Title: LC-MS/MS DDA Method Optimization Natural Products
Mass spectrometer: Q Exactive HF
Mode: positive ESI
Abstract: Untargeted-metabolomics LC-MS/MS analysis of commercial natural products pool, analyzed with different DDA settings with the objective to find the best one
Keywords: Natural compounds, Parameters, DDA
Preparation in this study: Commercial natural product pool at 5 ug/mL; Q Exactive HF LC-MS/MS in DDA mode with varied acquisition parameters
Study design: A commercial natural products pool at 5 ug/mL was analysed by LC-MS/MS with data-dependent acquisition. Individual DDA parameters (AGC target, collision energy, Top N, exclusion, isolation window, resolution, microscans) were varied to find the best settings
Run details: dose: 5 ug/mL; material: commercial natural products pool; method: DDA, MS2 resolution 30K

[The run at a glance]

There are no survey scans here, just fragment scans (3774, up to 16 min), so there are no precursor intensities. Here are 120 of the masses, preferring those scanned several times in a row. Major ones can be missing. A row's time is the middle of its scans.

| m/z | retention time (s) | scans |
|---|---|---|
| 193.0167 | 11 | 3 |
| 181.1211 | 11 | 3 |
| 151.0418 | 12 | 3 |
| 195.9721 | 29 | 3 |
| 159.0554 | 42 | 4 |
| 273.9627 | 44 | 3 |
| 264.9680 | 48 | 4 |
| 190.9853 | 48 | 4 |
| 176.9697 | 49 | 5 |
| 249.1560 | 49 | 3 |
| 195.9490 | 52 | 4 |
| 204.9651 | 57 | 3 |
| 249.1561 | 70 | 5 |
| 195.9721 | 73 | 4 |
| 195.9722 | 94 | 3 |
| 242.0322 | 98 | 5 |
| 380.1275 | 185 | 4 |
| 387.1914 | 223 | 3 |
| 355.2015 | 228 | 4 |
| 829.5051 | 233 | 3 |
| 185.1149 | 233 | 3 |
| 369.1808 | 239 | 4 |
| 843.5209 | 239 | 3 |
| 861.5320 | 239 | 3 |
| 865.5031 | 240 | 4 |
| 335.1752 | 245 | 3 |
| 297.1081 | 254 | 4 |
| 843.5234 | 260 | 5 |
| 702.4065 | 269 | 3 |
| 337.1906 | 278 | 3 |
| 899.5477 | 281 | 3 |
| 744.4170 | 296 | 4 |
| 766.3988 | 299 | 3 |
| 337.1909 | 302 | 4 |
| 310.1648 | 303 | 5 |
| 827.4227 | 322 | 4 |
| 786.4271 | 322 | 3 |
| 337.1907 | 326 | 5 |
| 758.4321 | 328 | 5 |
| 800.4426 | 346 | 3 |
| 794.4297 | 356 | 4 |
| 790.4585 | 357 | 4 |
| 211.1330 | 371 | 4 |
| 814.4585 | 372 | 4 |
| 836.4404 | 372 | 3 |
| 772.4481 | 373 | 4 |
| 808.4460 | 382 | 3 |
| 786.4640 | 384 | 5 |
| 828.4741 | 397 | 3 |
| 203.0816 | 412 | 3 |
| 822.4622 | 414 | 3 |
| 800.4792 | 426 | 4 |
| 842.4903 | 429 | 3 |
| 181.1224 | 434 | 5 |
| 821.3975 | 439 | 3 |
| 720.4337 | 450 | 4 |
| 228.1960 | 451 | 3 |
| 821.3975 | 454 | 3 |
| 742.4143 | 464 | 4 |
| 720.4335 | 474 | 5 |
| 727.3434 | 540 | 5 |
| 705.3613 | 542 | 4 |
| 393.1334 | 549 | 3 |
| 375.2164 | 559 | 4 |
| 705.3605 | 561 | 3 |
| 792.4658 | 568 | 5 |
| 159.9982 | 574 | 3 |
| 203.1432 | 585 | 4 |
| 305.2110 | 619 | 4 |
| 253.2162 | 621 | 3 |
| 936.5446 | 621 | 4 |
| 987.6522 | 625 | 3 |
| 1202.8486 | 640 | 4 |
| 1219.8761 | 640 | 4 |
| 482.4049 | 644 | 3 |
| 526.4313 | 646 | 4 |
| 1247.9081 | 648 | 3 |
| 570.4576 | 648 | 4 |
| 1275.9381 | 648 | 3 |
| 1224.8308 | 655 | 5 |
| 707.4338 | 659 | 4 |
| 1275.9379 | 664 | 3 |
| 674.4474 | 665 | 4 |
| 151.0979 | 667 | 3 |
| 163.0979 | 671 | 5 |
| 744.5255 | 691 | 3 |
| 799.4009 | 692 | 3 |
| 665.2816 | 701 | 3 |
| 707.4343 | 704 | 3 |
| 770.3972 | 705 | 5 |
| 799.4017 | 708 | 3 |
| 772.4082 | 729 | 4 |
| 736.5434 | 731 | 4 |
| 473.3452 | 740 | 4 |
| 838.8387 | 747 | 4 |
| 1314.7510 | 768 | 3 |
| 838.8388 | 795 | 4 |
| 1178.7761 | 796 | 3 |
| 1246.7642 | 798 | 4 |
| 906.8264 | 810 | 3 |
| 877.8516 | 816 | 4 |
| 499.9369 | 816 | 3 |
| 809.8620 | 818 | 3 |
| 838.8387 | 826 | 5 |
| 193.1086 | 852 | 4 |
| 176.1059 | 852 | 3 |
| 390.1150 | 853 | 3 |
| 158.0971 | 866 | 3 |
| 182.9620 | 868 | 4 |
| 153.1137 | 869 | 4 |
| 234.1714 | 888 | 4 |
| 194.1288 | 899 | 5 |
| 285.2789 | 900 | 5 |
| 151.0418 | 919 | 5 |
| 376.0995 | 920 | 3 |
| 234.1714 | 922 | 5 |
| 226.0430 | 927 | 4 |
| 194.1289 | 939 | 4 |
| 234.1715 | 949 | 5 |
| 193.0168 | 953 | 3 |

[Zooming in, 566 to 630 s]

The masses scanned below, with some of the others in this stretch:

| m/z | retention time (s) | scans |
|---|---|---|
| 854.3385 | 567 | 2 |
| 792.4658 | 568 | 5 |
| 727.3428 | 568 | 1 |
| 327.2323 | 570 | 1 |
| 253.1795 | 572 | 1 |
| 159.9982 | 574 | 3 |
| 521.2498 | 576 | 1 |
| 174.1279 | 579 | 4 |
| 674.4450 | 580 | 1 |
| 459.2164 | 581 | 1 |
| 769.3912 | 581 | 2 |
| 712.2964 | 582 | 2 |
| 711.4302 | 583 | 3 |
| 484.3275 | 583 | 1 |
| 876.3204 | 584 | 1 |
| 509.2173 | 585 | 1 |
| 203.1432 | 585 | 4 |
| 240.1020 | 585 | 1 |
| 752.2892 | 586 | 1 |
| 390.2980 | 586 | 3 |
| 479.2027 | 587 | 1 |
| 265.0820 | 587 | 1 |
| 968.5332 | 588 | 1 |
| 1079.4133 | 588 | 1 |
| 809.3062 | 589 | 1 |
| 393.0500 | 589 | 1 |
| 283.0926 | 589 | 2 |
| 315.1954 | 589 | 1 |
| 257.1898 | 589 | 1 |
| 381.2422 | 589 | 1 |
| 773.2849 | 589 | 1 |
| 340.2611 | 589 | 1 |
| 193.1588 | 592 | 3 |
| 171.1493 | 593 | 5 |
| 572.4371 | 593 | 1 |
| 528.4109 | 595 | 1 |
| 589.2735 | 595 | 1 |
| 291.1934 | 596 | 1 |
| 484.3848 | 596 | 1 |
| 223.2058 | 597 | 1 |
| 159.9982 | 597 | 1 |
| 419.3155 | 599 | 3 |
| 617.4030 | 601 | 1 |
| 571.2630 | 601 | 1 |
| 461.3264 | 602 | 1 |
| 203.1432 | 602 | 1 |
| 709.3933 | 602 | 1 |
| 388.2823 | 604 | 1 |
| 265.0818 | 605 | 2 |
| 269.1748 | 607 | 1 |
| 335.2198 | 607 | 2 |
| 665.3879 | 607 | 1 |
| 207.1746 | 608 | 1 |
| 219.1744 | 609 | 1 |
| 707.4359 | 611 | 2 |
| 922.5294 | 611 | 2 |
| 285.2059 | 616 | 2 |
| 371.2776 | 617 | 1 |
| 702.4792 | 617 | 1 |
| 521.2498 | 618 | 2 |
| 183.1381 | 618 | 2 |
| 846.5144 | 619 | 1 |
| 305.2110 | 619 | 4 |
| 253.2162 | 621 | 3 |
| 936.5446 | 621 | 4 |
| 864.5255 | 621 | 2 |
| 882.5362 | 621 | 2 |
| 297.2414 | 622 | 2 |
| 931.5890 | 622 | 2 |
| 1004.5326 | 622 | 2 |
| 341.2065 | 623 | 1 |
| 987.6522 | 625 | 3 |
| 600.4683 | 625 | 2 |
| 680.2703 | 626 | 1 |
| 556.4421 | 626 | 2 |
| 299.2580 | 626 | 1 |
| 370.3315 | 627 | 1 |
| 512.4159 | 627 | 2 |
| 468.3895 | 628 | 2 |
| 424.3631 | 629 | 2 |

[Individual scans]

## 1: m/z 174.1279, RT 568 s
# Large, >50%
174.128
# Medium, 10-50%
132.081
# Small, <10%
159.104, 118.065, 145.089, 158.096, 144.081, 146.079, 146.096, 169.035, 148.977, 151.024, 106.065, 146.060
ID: Likely 2,2,4-Trimethyl-1,2-dihydroquinoline, CC1=CC(C)(C)Nc2ccccc21 (C12H15N, [M+H]+).
Peak formulas, by exact mass:
  106.065: C7H8N+ (loss of C5H8)
  118.065: C8H8N+ (loss of C4H8)
  132.081: C9H10N+ (loss of C3H6)
  144.081: C10H10N+ (loss of C2H6)
  145.089: C10H11N+•
  146.096: C10H12N+ (loss of C2H4)
  158.096: C11H12N+ (loss of CH4)
  159.104: C11H13N+•
  174.128: C12H16N+ precursor
Structure candidates for C12H15N [M+H]+, most likely first:
  2,2,4-Trimethyl-1,2-dihydroquinoline, CC1=CC(C)(C)Nc2ccccc21 (0.88)
  not listed (0.12)

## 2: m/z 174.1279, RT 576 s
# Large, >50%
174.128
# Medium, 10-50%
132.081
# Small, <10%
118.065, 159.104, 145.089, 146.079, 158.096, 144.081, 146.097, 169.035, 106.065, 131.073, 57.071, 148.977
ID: Likely 2,2,4-Trimethyl-1,2-dihydroquinoline, CC1=CC(C)(C)Nc2ccccc21 or a close isomer (C12H15N, [M+H]+).
Peak formulas, by exact mass:
  57.071: C4H9+ (loss of C8H7N)
  106.065: C7H8N+ (loss of C5H8)
  118.065: C8H8N+ (loss of C4H8)
  132.081: C9H10N+ (loss of C3H6)
  144.081: C10H10N+ (loss of C2H6)
  145.089: C10H11N+•
  146.097: C10H12N+ (loss of C2H4)
  158.096: C11H12N+ (loss of CH4)
  159.104: C11H13N+•
  174.128: C12H16N+ precursor
Structure candidates for C12H15N [M+H]+, most likely first:
  2,2,4-Trimethyl-1,2-dihydroquinoline, CC1=CC(C)(C)Nc2ccccc21 (0.47)
  not listed (0.53)

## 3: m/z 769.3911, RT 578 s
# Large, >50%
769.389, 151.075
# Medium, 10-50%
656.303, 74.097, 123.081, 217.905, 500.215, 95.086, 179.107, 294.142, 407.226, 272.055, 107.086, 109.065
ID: Likely formula C41H56N2O12 ([M+H]+, ion C41H57N2O12+). A better scan would help confirm this.
Peak formulas, by exact mass:
  74.097: C4H12N+
  95.086: C7H11+
  107.086: C8H11+
  109.065: C7H9O+
  123.081: C8H11O+
  151.075: C9H11O2+
  179.107: C11H15O2+
  272.055: C14H10NO5+
  407.226: C29H29NO+•
  500.215: C23H34NO11+
  769.389: C41H57N2O12+ precursor
Structure candidates for C41H56N2O12 [M+H]+, most likely first:
  CCN(CC)C(=O)COc1cc2c(O)c3c(O)c(C)c4c(c13)C(=O)C(C)(OC=CC(OC)C(C)C(O)C(C)C(O)C(C)C(O)C(C)C=CC=C(C)C(=O)N2)O4 (0.21)
  CCCNCc1c2c(O)c3c(O)c(C)c4c(c3c1O)C(=O)C(C)(OC=CC(OC)C(C)C(OC(C)=O)C(C)C(O)C(C)C(O)C(C)C=CC=C(C)C(=O)N2)O4 (0.05)
  not listed (0.74)

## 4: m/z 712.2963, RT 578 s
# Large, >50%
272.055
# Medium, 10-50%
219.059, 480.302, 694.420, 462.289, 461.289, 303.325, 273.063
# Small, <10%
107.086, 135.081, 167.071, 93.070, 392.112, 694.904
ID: Ion formula probably C37H46NO13+.
Peak formulas, by exact mass:
  93.070: C7H9+
  107.086: C8H11+
  135.081: C9H11O+
  167.071: C9H11O3+
  272.055: C14H10NO5+
  273.063: C14H11NO5+•
  392.112: C22H18NO6+
  461.289: C27H41O6+
  480.302: C34H40O2+•
Structure candidates for C37H45NO13 [M+H]+, most likely first:
  Rifamycin R, COC1C=COC2(C)Oc3c(C)c(O)c4c(c3C2=O)C(=O)C=C(NC(=O)C(CO)=CC=CC(C)C(O)C(C)C(O)C(C)C(OC(C)=O)C1C)C4=O (0.04)
  20-hydroxyrifamycin S, COC1C=COC2(C)Oc3c(C)c(O)c4c(c3C2=O)C(=O)C=C(NC(=O)C(C)=CC=CC(C)(O)C(O)C(C)C(O)C(C)C(OC(C)=O)C1C)C4=O (0.03)
  COC1C=COC2(C)Oc3c(C)c(O)c4c(c3C2=O)C(=O)C=C(NC(=O)C(C)CC(=O)C2CC2C(O)C(C)C(O)C(C)C(OC(C)=O)C1C)C4=O (0.03)
  not listed (0.90)

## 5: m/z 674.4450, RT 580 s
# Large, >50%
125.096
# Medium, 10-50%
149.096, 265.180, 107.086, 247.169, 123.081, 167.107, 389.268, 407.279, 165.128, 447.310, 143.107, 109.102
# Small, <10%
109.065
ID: [M+NH4]+ of C35H60O11; a weak lead is Monensin B, COC(C(C)C(=O)O)C(C)C1OC2(CCC(C)(C3CCC(C)(C4OC(C5OC(O)(CO)C(C)CC5C)CC4C)O3)O2)CC(O)C1C or something close to it.
Peak formulas, by exact mass:
  107.086: C8H11+
  109.065: C7H9O+
  109.102: C8H13+
  123.081: C8H11O+
  125.096: C8H13O+
  143.107: C8H15O2+
  149.096: C10H13O+
  165.128: C11H17O+
  167.107: C10H15O2+
  247.169: C16H23O2+
  265.180: C16H25O3+
  407.279: C24H39O5+
Structure candidates for C35H60O11 [M+NH4]+, most likely first:
  Monensin B, COC(C(C)C(=O)O)C(C)C1OC2(CCC(C)(C3CCC(C)(C4OC(C5OC(O)(CO)C(C)CC5C)CC4C)O3)O2)CC(O)C1C (0.24)
  CCC1(C2OC(C3OC(O)(CO)C(C)CC3C)CC2C)CCC(C2(C)CCC3(CC(O)C(C)C(C(C)C(O)C(C)C(=O)O)O3)O2)O1 (0.05)
  not listed (0.71)

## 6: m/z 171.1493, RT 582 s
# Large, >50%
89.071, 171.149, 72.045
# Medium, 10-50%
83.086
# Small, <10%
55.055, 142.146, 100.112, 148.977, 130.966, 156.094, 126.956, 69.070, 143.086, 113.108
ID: Likely formula C9H18N2O ([M+H]+, ion C9H19N2O+).
Peak formulas, by exact mass:
  55.055: C4H7+ (loss of C5H12N2O)
  72.045: C3H6NO+ (loss of C6H13N)
  83.086: C6H11+ (loss of C3H8N2O)
  89.071: C3H9N2O+ (loss of C6H10)
  100.112: C6H14N+ (loss of C3H5NO)
  171.149: C9H19N2O+ precursor
Structure candidates for C9H18N2O [M+H]+, most likely first:
  3-Cyclohexyl-1,1-dimethylurea, CN(C)C(=O)NC1CCCCC1 (0.15)
  not listed (0.85)

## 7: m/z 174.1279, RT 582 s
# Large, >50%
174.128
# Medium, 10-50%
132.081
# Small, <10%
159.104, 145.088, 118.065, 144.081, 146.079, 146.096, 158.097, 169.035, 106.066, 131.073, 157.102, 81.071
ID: Likely 2,2,4-Trimethyl-1,2-dihydroquinoline, CC1=CC(C)(C)Nc2ccccc21 or a close isomer (C12H15N, [M+H]+).
Peak formulas, by exact mass:
  81.071: C6H9+ (loss of C6H7N)
  106.066: C7H8N+ (loss of C5H8)
  118.065: C8H8N+ (loss of C4H8)
  132.081: C9H10N+ (loss of C3H6)
  144.081: C10H10N+ (loss of C2H6)
  145.088: C10H11N+•
  146.096: C10H12N+ (loss of C2H4)
  157.102: C12H13+ (loss of NH3)
  158.097: C11H12N+ (loss of CH4)
  159.104: C11H13N+•
  174.128: C12H16N+ precursor
Structure candidates for C12H15N [M+H]+, most likely first:
  2,2,4-Trimethyl-1,2-dihydroquinoline, CC1=CC(C)(C)Nc2ccccc21 (0.47)
  not listed (0.53)

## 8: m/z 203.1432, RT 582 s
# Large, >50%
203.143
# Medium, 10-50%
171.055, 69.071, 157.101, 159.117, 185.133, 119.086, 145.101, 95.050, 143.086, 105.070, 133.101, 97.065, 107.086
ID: Ion formula C14H19O+; adduct and structure open.
Peak formulas, by exact mass:
  69.071: C5H9+ (loss of C9H10O)
  95.050: C6H7O+ (loss of C8H12)
  97.065: C6H9O+ (loss of C8H10)
  105.070: C8H9+ (loss of C6H10O)
  107.086: C8H11+ (loss of C6H8O)
  119.086: C9H11+ (loss of C5H8O)
  133.101: C10H13+ (loss of C4H6O)
  143.086: C11H11+ (loss of C3H8O)
  145.101: C11H13+ (loss of C3H6O)
  157.101: C12H13+ (loss of C2H6O)
  159.117: C12H15+ (loss of C2H4O)
  185.133: C14H17+ (loss of H2O)
  203.143: C14H19O+ precursor

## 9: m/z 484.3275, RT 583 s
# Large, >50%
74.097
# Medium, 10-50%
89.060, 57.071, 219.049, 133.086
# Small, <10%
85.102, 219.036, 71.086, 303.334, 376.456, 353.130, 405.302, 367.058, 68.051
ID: By mass alone: 133.086 C6H13O3+, 89.060 C4H9O2+, 85.102 C6H13+, 74.097 C4H12N+, 71.086 C5H11+, 57.071 C4H9+. Formula: undetermined. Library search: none.

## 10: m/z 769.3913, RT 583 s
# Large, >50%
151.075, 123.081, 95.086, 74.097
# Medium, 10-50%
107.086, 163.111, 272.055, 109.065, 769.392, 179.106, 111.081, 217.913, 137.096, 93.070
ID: Likely formula C41H56N2O12 ([M+H]+, ion C41H57N2O12+).
Peak formulas, by exact mass:
  74.097: C4H12N+
  93.070: C7H9+
  95.086: C7H11+
  107.086: C8H11+
  109.065: C7H9O+
  111.081: C7H11O+
  123.081: C8H11O+
  137.096: C9H13O+
  151.075: C9H11O2+
  163.111: C11H15O+
  179.106: C11H15O2+
  272.055: C14H10NO5+
  769.392: C41H57N2O12+ precursor
Structure candidates for C41H56N2O12 [M+H]+, most likely first:
  CCN(CC)C(=O)COc1cc2c(O)c3c(O)c(C)c4c(c13)C(=O)C(C)(OC=CC(OC)C(C)C(O)C(C)C(O)C(C)C(O)C(C)C=CC=C(C)C(=O)N2)O4 (0.29)
  CCCNCc1c2c(O)c3c(O)c(C)c4c(c3c1O)C(=O)C(C)(OC=CC(OC)C(C)C(OC(C)=O)C(C)C(O)C(C)C(O)C(C)C=CC=C(C)C(=O)N2)O4 (0.07)
  not listed (0.64)

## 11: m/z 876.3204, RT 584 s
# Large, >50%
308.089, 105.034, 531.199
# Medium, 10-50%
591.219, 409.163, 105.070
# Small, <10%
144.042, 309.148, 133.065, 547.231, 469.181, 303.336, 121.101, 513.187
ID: Tentatively Paclitaxel, CC(=O)OC1C(=O)C2(C)C(O)CC3OCC3(OC(C)=O)C2C(OC(=O)c2ccccc2)C2(O)CC(OC(=O)C(O)C(NC(=O)c3ccccc3)c3ccccc3)C(C)=C1C2(C)C (C47H51NO14, [M+Na]+).
Peak formulas, by exact mass:
  105.034: C7H5O+
  105.070: C8H9+
  121.101: C9H13+
  133.065: C9H9O+
  144.042: C7H7NNaO+
  308.089: C16H15NNaO4+
  309.148: C20H21O3+
  409.163: C22H26NaO6+
  469.181: C33H25O3+
  531.199: C29H32NaO8+
  547.231: C30H36NaO8+
  591.219: C31H36NaO10+
Structure candidates for C47H51NO14 [M+Na]+, most likely first:
  Paclitaxel, CC(=O)OC1C(=O)C2(C)C(O)CC3OCC3(OC(C)=O)C2C(OC(=O)c2ccccc2)C2(O)CC(OC(=O)C(O)C(NC(=O)c3ccccc3)c3ccccc3)C(C)=C1C2(C)C (0.54)
  CC(=O)OC1C(=O)C2(C)C(O)CC3OCC3(OC(=O)c3ccccc3)C2C(OC(C)=O)C2(O)CC(OC(=O)C(O)C(NC(=O)c3ccccc3)c3ccccc3)C(C)=C1C2(C)C (0.05)
  CC(=O)OC1C(=O)C2(C)C(O)CC(OC(C)=O)C3(CO3)C2C(OC(=O)c2ccccc2)C2(O)CC(OC(=O)C(O)C(NC(=O)c3ccccc3)c3ccccc3)C(C)=C1C2(C)C (0.04)
  not listed (0.37)

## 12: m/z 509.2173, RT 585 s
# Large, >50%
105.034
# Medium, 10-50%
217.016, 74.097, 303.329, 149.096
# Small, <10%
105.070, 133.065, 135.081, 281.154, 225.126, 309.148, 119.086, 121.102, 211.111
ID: Ion formula C29H33O8+; adduct and structure open. A better scan would help confirm this.
Peak formulas, by exact mass:
  105.034: C7H5O+
  105.070: C8H9+
  119.086: C9H11+
  121.102: C9H13+
  133.065: C9H9O+
  135.081: C9H11O+
  149.096: C10H13O+
  211.111: C15H15O+
  281.154: C19H21O2+
  309.148: C20H21O3+

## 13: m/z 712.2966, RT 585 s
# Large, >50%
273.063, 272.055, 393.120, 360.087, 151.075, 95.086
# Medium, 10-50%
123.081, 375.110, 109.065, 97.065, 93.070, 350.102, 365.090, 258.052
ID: [M+H]+ of C37H45NO13; a weak lead is Rifamycin R, COC1C=COC2(C)Oc3c(C)c(O)c4c(c3C2=O)C(=O)C=C(NC(=O)C(CO)=CC=CC(C)C(O)C(C)C(O)C(C)C(OC(C)=O)C1C)C4=O or something close to it.
Peak formulas, by exact mass:
  93.070: C7H9+
  95.086: C7H11+
  97.065: C6H9O+
  109.065: C7H9O+
  123.081: C8H11O+
  151.075: C9H11O2+
  258.052: C14H10O5+•
  272.055: C14H10NO5+
  273.063: C14H11NO5+•
  350.102: C20H16NO5+
  360.087: C21H14NO5+
  365.090: C20H15NO6+•
  375.110: C22H17NO5+•
  393.120: C22H19NO6+•

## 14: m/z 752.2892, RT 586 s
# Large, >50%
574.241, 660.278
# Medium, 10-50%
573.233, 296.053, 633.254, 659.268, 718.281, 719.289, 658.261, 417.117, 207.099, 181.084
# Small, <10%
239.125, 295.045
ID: Likely formula C37H47NO14 ([M+Na]+, ion C37H47NNaO14+).
Peak formulas, by exact mass:
  181.084: C8H14NaO3+
  207.099: C10H16NaO3+
  239.125: C11H20NaO4+
  295.045: C13H11O8+
  296.053: C14H11NNaO5+
  574.241: C31H37NNaO8+ (loss of C6H10O6)
  658.261: C35H41NNaO10+ (loss of C2H6O4)
  659.268: C32H44NaO13+ (loss of C5H3NO)
  660.278: C35H43NNaO10+ (loss of C2H4O4)

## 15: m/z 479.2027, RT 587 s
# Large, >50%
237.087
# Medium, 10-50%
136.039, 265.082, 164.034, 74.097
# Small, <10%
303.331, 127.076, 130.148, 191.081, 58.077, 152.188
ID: [M+H]+ of C23H30N2O9; a weak lead is Antimycin A6a, CCC1C(=O)OC(C)C(NC(=O)c2cccc(NC=O)c2O)C(=O)OC(C)C1OC(=O)C(C)C or something close to it.
Peak formulas, by exact mass:
  74.097: C4H12N+
  127.076: C7H11O2+
  136.039: C7H6NO2+
  164.034: C8H6NO3+
  191.081: C10H11N2O2+
  237.087: C11H13N2O4+
  265.082: C12H13N2O5+
Structure candidates for C23H30N2O9 [M+H]+, most likely first:
  Antimycin A6a, CCC1C(=O)OC(C)C(NC(=O)c2cccc(NC=O)c2O)C(=O)OC(C)C1OC(=O)C(C)C (0.18)
  CCCC(=O)OC1C(C)OC(=O)C(NC(=O)c2cccc(NC=O)c2O)C(C)OC(=O)C1CC (0.10)
  CC(C)CC(=O)OC1C(C)OC(=O)C(NC(=O)c2cccc(NC=O)c2O)C(C)OC(=O)C1C (0.04)
  CCC1C(=O)OC(C)C(NC(=O)c2cccc(NC=O)c2O)C(=O)OC(C)C1CCCC(=O)O (0.04)
  CCCCC1C(=O)OC(C)C(NC(=O)c2cccc(NC=O)c2O)C(=O)OC(C)C1OC(C)=O (0.03)
  not listed (0.61)

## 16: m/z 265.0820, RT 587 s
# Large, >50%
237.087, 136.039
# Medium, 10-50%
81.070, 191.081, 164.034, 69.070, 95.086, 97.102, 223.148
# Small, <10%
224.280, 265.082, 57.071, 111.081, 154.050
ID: Ion formula probably C12H13N2O5+.
Peak formulas, by exact mass:
  57.071: C4H9+
  69.070: C5H9+ (loss of C7H4N2O5)
  81.070: C6H9+ (loss of C6H4N2O5)
  136.039: C7H6NO2+ (loss of C5H7NO3)
  154.050: C7H8NO3+ (loss of C5H5NO2)
  164.034: C8H6NO3+ (loss of C4H7NO2)
  191.081: C10H11N2O2+ (loss of C2H2O3)
  237.087: C11H13N2O4+ (loss of CO)
  265.082: C12H13N2O5+ precursor

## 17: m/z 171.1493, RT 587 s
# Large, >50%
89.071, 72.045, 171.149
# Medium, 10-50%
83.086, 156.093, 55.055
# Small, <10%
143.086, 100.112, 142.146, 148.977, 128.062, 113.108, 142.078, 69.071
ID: Likely formula C9H18N2O ([M+H]+, ion C9H19N2O+).
Peak formulas, by exact mass:
  55.055: C4H7+ (loss of C5H12N2O)
  72.045: C3H6NO+ (loss of C6H13N)
  83.086: C6H11+ (loss of C3H8N2O)
  89.071: C3H9N2O+ (loss of C6H10)
  100.112: C6H14N+ (loss of C3H5NO)
  171.149: C9H19N2O+ precursor
Structure candidates for C9H18N2O [M+H]+, most likely first:
  3-Cyclohexyl-1,1-dimethylurea, CN(C)C(=O)NC1CCCCC1 (0.15)
  not listed (0.85)

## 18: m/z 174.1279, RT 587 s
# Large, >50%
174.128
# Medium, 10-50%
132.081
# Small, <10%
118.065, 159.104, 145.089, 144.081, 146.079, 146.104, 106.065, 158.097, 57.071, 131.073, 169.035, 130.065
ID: Likely 2,2,4-Trimethyl-1,2-dihydroquinoline, CC1=CC(C)(C)Nc2ccccc21 or a close isomer (C12H15N, [M+H]+).
Peak formulas, by exact mass:
  57.071: C4H9+ (loss of C8H7N)
  106.065: C7H8N+ (loss of C5H8)
  118.065: C8H8N+ (loss of C4H8)
  130.065: C9H8N+ (loss of C3H8)
  132.081: C9H10N+ (loss of C3H6)
  144.081: C10H10N+ (loss of C2H6)
  145.089: C10H11N+•
  158.097: C11H12N+ (loss of CH4)
  159.104: C11H13N+•
  174.128: C12H16N+ precursor
Structure candidates for C12H15N [M+H]+, most likely first:
  2,2,4-Trimethyl-1,2-dihydroquinoline, CC1=CC(C)(C)Nc2ccccc21 (0.47)
  not listed (0.53)

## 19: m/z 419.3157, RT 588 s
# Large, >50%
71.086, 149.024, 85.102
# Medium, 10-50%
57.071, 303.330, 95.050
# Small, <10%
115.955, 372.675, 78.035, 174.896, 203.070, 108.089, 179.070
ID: Likely formula C26H42O4 ([M+H]+, ion C26H43O4+).
Peak formulas, by exact mass:
  57.071: C4H9+
  71.086: C5H11+
  85.102: C6H13+
  95.050: C6H7O+
  149.024: C8H5O3+
  179.070: C10H11O3+
  203.070: C12H11O3+

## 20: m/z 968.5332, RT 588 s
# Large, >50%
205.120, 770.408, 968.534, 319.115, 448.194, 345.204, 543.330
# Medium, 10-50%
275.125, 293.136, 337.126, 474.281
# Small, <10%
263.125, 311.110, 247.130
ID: Likely COC(CC1CCC(C)C(O)(C(=O)C(=O)N2CCCCC2C(=O)OC(CC(=O)C(C)C=C(C)C(O)C(OC)C(=O)C(C)CC(C)C=CC=O)C(C)CC2CCC(O)C(OC)C2)O1)C(C)=CC=O (C51H79NO15, [M+Na]+).
Peak formulas, by exact mass:
  205.120: C11H18NaO2+
  247.130: C13H20NaO3+
  263.125: C13H20NaO4+
  275.125: C14H20NaO4+
  293.136: C14H22NaO5+
  311.110: C13H20NaO7+
  319.115: C15H20NaO6+
  337.126: C15H22NaO7+
  345.204: C19H30NaO4+
  448.194: C21H31NNaO8+
  474.281: C34H36NO+
  543.330: C30H48NaO7+
  770.408: C40H61NNaO12+ (loss of C11H18O3)
  968.534: C51H79NNaO15+ precursor
Structure candidates for C51H79NO15 [M+Na]+, most likely first:
  COC(CC1CCC(C)C(O)(C(=O)C(=O)N2CCCCC2C(=O)OC(CC(=O)C(C)C=C(C)C(O)C(OC)C(=O)C(C)CC(C)C=CC=O)C(C)CC2CCC(O)C(OC)C2)O1)C(C)=CC=O (0.70)
  not listed (0.30)

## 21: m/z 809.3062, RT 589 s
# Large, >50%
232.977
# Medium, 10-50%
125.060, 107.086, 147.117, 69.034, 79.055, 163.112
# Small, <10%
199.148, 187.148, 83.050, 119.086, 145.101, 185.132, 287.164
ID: [M+H]+ of C41H54Cl2O12; a weak lead is CCc1c(Cl)c(O)c(Cl)c(O)c1C(=O)OC1C(C)OC(OCC2=CC=CCC(O)C(C)=CC(CC)C=C(C)C=C(C)C3CC(OC2=O)C(C)O3)C(OC)C1O or something close to it.
Peak formulas, by exact mass:
  69.034: C4H5O+
  79.055: C6H7+
  83.050: C5H7O+
  107.086: C8H11+
  119.086: C9H11+
  125.060: C7H9O2+
  145.101: C11H13+
  147.117: C11H15+
  163.112: C11H15O+
  185.132: C14H17+
  187.148: C14H19+
  199.148: C15H19+
  232.977: C9H7Cl2O3+
  287.164: C18H23O3+

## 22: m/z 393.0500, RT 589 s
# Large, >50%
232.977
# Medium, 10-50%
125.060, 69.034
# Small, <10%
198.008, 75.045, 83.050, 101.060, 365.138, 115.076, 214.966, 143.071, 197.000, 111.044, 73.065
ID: Likely formula C16H18Cl2O7 ([M+H]+, ion C16H19Cl2O7+).
Peak formulas, by exact mass:
  69.034: C4H5O+
  75.045: C3H7O2+
  83.050: C5H7O+
  101.060: C5H9O2+
  125.060: C7H9O2+
  232.977: C9H7Cl2O3+ (loss of C7H12O4)
Structure candidates for C16H20Cl2O8 [M+H-H2O]+, most likely first:
  CCc1c(Cl)c(O)c(Cl)c(O)c1C(=O)OC1C(C)OC(O)C(OC)C1O (0.09)
  CCc1c(Cl)c(O)c(Cl)c(O)c1C(=O)OC1C(O)C(C)OC(O)C1OC (0.05)
  not listed (0.86)

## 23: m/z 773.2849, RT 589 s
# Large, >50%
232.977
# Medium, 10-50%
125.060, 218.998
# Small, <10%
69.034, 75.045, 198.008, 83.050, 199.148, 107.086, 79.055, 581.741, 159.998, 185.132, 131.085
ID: By mass alone: 125.060 C7H9O2+, 107.086 C8H11+, 83.050 C5H7O+, 75.045 C3H7O2+, 69.034 C4H5O+. Formula: undetermined. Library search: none.

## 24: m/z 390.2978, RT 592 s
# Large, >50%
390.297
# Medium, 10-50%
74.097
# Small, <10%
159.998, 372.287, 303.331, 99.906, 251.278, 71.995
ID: Neutral losses: H2O to 372.287. By mass alone: 74.097 C4H12N+. Formula candidates: C22H41NNaO3+, score 0.12. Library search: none.

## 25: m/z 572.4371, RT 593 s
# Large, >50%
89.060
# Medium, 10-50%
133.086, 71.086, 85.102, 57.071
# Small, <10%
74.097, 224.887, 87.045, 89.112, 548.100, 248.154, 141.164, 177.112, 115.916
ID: [M+NH4]+ of C28H58O10; a weak lead is CCCCCCCCCCOCCOCCOCCOCCOCCOCCOCCOCCOCCO or something close to it.
Peak formulas, by exact mass:
  57.071: C4H9+
  71.086: C5H11+
  85.102: C6H13+
  87.045: C4H7O2+
  89.060: C4H9O2+
  133.086: C6H13O3+
  141.164: C10H21+
  177.112: C8H17O4+

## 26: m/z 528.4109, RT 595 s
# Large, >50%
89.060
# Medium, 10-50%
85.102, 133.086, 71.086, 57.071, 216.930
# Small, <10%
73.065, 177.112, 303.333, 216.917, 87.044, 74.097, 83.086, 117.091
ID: [M+NH4]+ of C26H54O9; a weak lead is CCCCCCCCCCOCCOCCOCCOCCOCCOCCOCCOCCO or something close to it.
Peak formulas, by exact mass:
  57.071: C4H9+
  71.086: C5H11+
  73.065: C4H9O+
  85.102: C6H13+
  87.044: C4H7O2+
  89.060: C4H9O2+
  133.086: C6H13O3+
  177.112: C8H17O4+

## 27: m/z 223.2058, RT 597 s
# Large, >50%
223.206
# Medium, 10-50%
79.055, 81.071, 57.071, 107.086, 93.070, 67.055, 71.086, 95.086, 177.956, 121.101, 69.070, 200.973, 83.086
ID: Likely formula C15H26O ([M+H]+, ion C15H27O+).
Peak formulas, by exact mass:
  57.071: C4H9+ (loss of C11H18O)
  67.055: C5H7+ (loss of C10H20O)
  69.070: C5H9+ (loss of C10H18O)
  71.086: C5H11+ (loss of C10H16O)
  79.055: C6H7+ (loss of C9H20O)
  81.071: C6H9+ (loss of C9H18O)
  83.086: C6H11+ (loss of C9H16O)
  93.070: C7H9+ (loss of C8H18O)
  95.086: C7H11+ (loss of C8H16O)
  107.086: C8H11+ (loss of C7H16O)
  121.101: C9H13+ (loss of C6H14O)
  223.206: C15H27O+ precursor
Structure candidates for C15H26O [M+H]+, most likely first:
  nerolidol, C=CC(C)(O)CCC=C(C)CCC=C(C)C (0.11)
  Bisabolol, CC(C)=CCCC(C)(O)C1CC=C(C)CC1 (0.09)
  not listed (0.80)

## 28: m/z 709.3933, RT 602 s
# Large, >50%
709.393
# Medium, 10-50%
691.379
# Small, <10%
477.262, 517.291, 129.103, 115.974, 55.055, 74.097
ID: By mass alone: 129.103 C6H13N2O+, 74.097 C4H12N+. Formula: undetermined. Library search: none.

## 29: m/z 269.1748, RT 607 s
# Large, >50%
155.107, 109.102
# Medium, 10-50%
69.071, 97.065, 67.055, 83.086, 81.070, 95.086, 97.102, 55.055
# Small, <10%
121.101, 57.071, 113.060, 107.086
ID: Likely formula C15H24O4 ([M+H]+, ion C15H25O4+).
Peak formulas, by exact mass:
  55.055: C4H7+
  57.071: C4H9+
  67.055: C5H7+
  69.071: C5H9+
  81.070: C6H9+ (loss of C9H16O4)
  83.086: C6H11+ (loss of C9H14O4)
  95.086: C7H11+ (loss of C8H14O4)
  97.065: C6H9O+ (loss of C9H16O3)
  97.102: C7H13+ (loss of C8H12O4)
  107.086: C8H11+ (loss of C7H14O4)
  109.102: C8H13+ (loss of C7H12O4)
  113.060: C6H9O2+ (loss of C9H16O2)
  121.101: C9H13+ (loss of C6H12O4)
  155.107: C9H15O2+ (loss of C6H10O2)

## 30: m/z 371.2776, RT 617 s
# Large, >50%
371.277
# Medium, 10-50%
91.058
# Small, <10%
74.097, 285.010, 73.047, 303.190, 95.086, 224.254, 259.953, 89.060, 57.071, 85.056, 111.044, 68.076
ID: By mass alone: 111.044 C6H7O2+, 95.086 C7H11+, 89.060 C4H9O2+, 74.097 C4H12N+. Formula: undetermined. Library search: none.

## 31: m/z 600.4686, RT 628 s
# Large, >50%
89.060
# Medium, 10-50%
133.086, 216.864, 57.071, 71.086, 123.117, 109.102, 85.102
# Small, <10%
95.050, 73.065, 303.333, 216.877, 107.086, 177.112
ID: [M+NH4]+ of C30H62O10; a weak lead is Polidocanol, CCCCCCCCCCCCOCCOCCOCCOCCOCCOCCOCCOCCOCCO or something close to it.
Peak formulas, by exact mass:
  57.071: C4H9+
  71.086: C5H11+
  73.065: C4H9O+
  85.102: C6H13+
  89.060: C4H9O2+
  95.050: C6H7O+
  107.086: C8H11+
  109.102: C8H13+
  123.117: C9H15+
  133.086: C6H13O3+
  177.112: C8H17O4+

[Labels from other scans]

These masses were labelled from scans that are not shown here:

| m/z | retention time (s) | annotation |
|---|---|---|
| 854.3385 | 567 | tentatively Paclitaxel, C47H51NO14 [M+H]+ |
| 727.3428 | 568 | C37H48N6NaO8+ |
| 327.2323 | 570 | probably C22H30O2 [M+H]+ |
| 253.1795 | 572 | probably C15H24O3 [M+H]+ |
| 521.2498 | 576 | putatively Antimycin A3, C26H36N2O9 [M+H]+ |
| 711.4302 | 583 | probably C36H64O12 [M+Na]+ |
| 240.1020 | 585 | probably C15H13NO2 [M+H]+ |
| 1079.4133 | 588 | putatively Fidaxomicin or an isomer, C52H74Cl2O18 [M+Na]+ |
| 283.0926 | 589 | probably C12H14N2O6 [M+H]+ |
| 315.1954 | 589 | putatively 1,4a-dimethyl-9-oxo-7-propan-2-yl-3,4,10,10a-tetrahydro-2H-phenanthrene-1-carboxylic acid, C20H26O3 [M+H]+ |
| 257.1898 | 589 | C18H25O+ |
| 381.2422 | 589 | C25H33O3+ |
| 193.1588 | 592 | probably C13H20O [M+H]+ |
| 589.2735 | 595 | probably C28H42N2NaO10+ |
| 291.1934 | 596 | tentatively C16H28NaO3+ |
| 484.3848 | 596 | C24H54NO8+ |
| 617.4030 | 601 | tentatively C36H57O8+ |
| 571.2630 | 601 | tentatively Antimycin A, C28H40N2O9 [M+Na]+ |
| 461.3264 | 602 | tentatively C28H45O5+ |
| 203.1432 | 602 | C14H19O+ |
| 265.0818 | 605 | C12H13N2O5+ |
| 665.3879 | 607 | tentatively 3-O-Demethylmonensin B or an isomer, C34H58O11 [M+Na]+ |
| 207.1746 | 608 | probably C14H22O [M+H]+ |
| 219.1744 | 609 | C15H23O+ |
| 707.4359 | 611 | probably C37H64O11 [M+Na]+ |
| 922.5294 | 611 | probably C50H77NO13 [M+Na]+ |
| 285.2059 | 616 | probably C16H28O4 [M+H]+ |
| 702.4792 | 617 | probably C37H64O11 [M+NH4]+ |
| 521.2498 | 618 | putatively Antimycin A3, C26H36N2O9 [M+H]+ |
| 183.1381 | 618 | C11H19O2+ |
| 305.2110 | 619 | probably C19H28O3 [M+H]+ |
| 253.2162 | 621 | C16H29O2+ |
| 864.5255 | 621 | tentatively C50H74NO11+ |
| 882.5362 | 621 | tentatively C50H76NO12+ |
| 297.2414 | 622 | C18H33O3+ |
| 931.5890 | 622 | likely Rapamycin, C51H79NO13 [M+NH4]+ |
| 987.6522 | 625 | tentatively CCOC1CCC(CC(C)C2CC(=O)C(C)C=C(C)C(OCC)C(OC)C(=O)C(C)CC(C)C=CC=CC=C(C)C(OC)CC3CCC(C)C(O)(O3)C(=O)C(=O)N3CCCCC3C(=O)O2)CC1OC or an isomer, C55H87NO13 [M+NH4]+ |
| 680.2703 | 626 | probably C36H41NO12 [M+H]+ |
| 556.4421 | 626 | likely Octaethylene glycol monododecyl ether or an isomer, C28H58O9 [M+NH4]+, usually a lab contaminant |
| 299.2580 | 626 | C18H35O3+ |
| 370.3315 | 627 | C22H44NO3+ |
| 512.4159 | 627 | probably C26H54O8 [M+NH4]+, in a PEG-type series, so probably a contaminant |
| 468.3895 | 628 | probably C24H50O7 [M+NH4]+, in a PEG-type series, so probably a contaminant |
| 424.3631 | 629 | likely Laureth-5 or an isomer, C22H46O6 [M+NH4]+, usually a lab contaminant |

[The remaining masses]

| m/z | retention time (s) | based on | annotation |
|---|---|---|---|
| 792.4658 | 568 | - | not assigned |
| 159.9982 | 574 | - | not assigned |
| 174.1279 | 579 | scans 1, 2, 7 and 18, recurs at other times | likely 2,2,4-Trimethyl-1,2-dihydroquinoline, C12H15N [M+H]+, usually a lab contaminant (perhaps background, or a peak's tail) |
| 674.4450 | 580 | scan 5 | tentatively Monensin B or an isomer, C35H60O11 [M+NH4]+ |
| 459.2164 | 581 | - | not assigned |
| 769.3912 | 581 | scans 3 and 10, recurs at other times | probably C41H56N2O12 [M+H]+ (perhaps background, or a peak's tail) |
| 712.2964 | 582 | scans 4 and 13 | tentatively Rifamycin R or an isomer, C37H45NO13 [M+H]+ |
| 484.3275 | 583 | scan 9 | not assigned |
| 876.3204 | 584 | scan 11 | tentatively Paclitaxel, C47H51NO14 [M+Na]+ |
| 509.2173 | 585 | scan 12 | probably C29H33O8+ |
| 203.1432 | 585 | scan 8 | C14H19O+ |
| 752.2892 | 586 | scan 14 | probably C37H47NO14 [M+Na]+ |
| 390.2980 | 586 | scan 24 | not assigned |
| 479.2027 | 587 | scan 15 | tentatively Antimycin A6a or an isomer, C23H30N2O9 [M+H]+ |
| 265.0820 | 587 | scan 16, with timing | probably [M+H-H2O]+ of the molecule that gives 283.0926 (C12H14N2O6) |
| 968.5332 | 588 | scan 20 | likely COC(CC1CCC(C)C(O)(C(=O)C(=O)N2CCCCC2C(=O)OC(CC(=O)C(C)C=C(C)C(O)C(OC)C(=O)C(C)CC(C)C=CC=O)C(C)CC2CCC(O)C(OC)C2)O1)C(C)=CC=O, C51H79NO15 [M+Na]+ |
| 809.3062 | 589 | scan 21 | tentatively CCc1c(Cl)c(O)c(Cl)c(O)c1C(=O)OC1C(C)OC(OCC2=CC=CCC(O)C(C)=CC(CC)C=C(C)C=C(C)C3CC(OC2=O)C(C)O3)C(OC)C1O or an isomer, C41H54Cl2O12 [M+H]+ |
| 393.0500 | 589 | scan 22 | probably C16H18Cl2O7 [M+H]+ |
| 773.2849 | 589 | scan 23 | not assigned |
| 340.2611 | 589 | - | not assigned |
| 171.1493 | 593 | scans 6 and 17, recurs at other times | probably C9H18N2O [M+H]+ (perhaps background, or a peak's tail) |
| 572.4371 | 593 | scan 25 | tentatively CCCCCCCCCCOCCOCCOCCOCCOCCOCCOCCOCCOCCO or an isomer, C28H58O10 [M+NH4]+, usually a lab contaminant |
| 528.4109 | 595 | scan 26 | tentatively CCCCCCCCCCOCCOCCOCCOCCOCCOCCOCCOCCO or an isomer, C26H54O9 [M+NH4]+, usually a lab contaminant |
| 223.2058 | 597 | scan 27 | probably C15H26O [M+H]+ |
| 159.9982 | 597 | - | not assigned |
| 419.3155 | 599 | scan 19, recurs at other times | probably C26H42O4 [M+H]+ (perhaps background, or a peak's tail) |
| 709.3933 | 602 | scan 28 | not assigned |
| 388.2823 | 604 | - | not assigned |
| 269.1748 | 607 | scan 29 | probably C15H24O4 [M+H]+ |
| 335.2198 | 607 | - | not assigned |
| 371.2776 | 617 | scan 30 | not assigned |
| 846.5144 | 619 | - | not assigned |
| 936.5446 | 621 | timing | probably [M+Na]+ of the molecule that gives 931.5890 (likely Rapamycin) |
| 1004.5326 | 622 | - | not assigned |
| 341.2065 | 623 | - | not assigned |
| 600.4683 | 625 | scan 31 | tentatively Polidocanol or an isomer, C30H62O10 [M+NH4]+, usually a lab contaminant |

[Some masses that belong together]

- At 589 s, 2 masses probably come from one molecule, C12H14N2O6: 283.0926 [M+H]+ and 265.0820 [M+H-H2O]+.
- At 622 s, 2 masses probably come from one molecule, likely Rapamycin (C51H79NO13): 931.5890 [M+NH4]+ and 936.5446 [M+Na]+.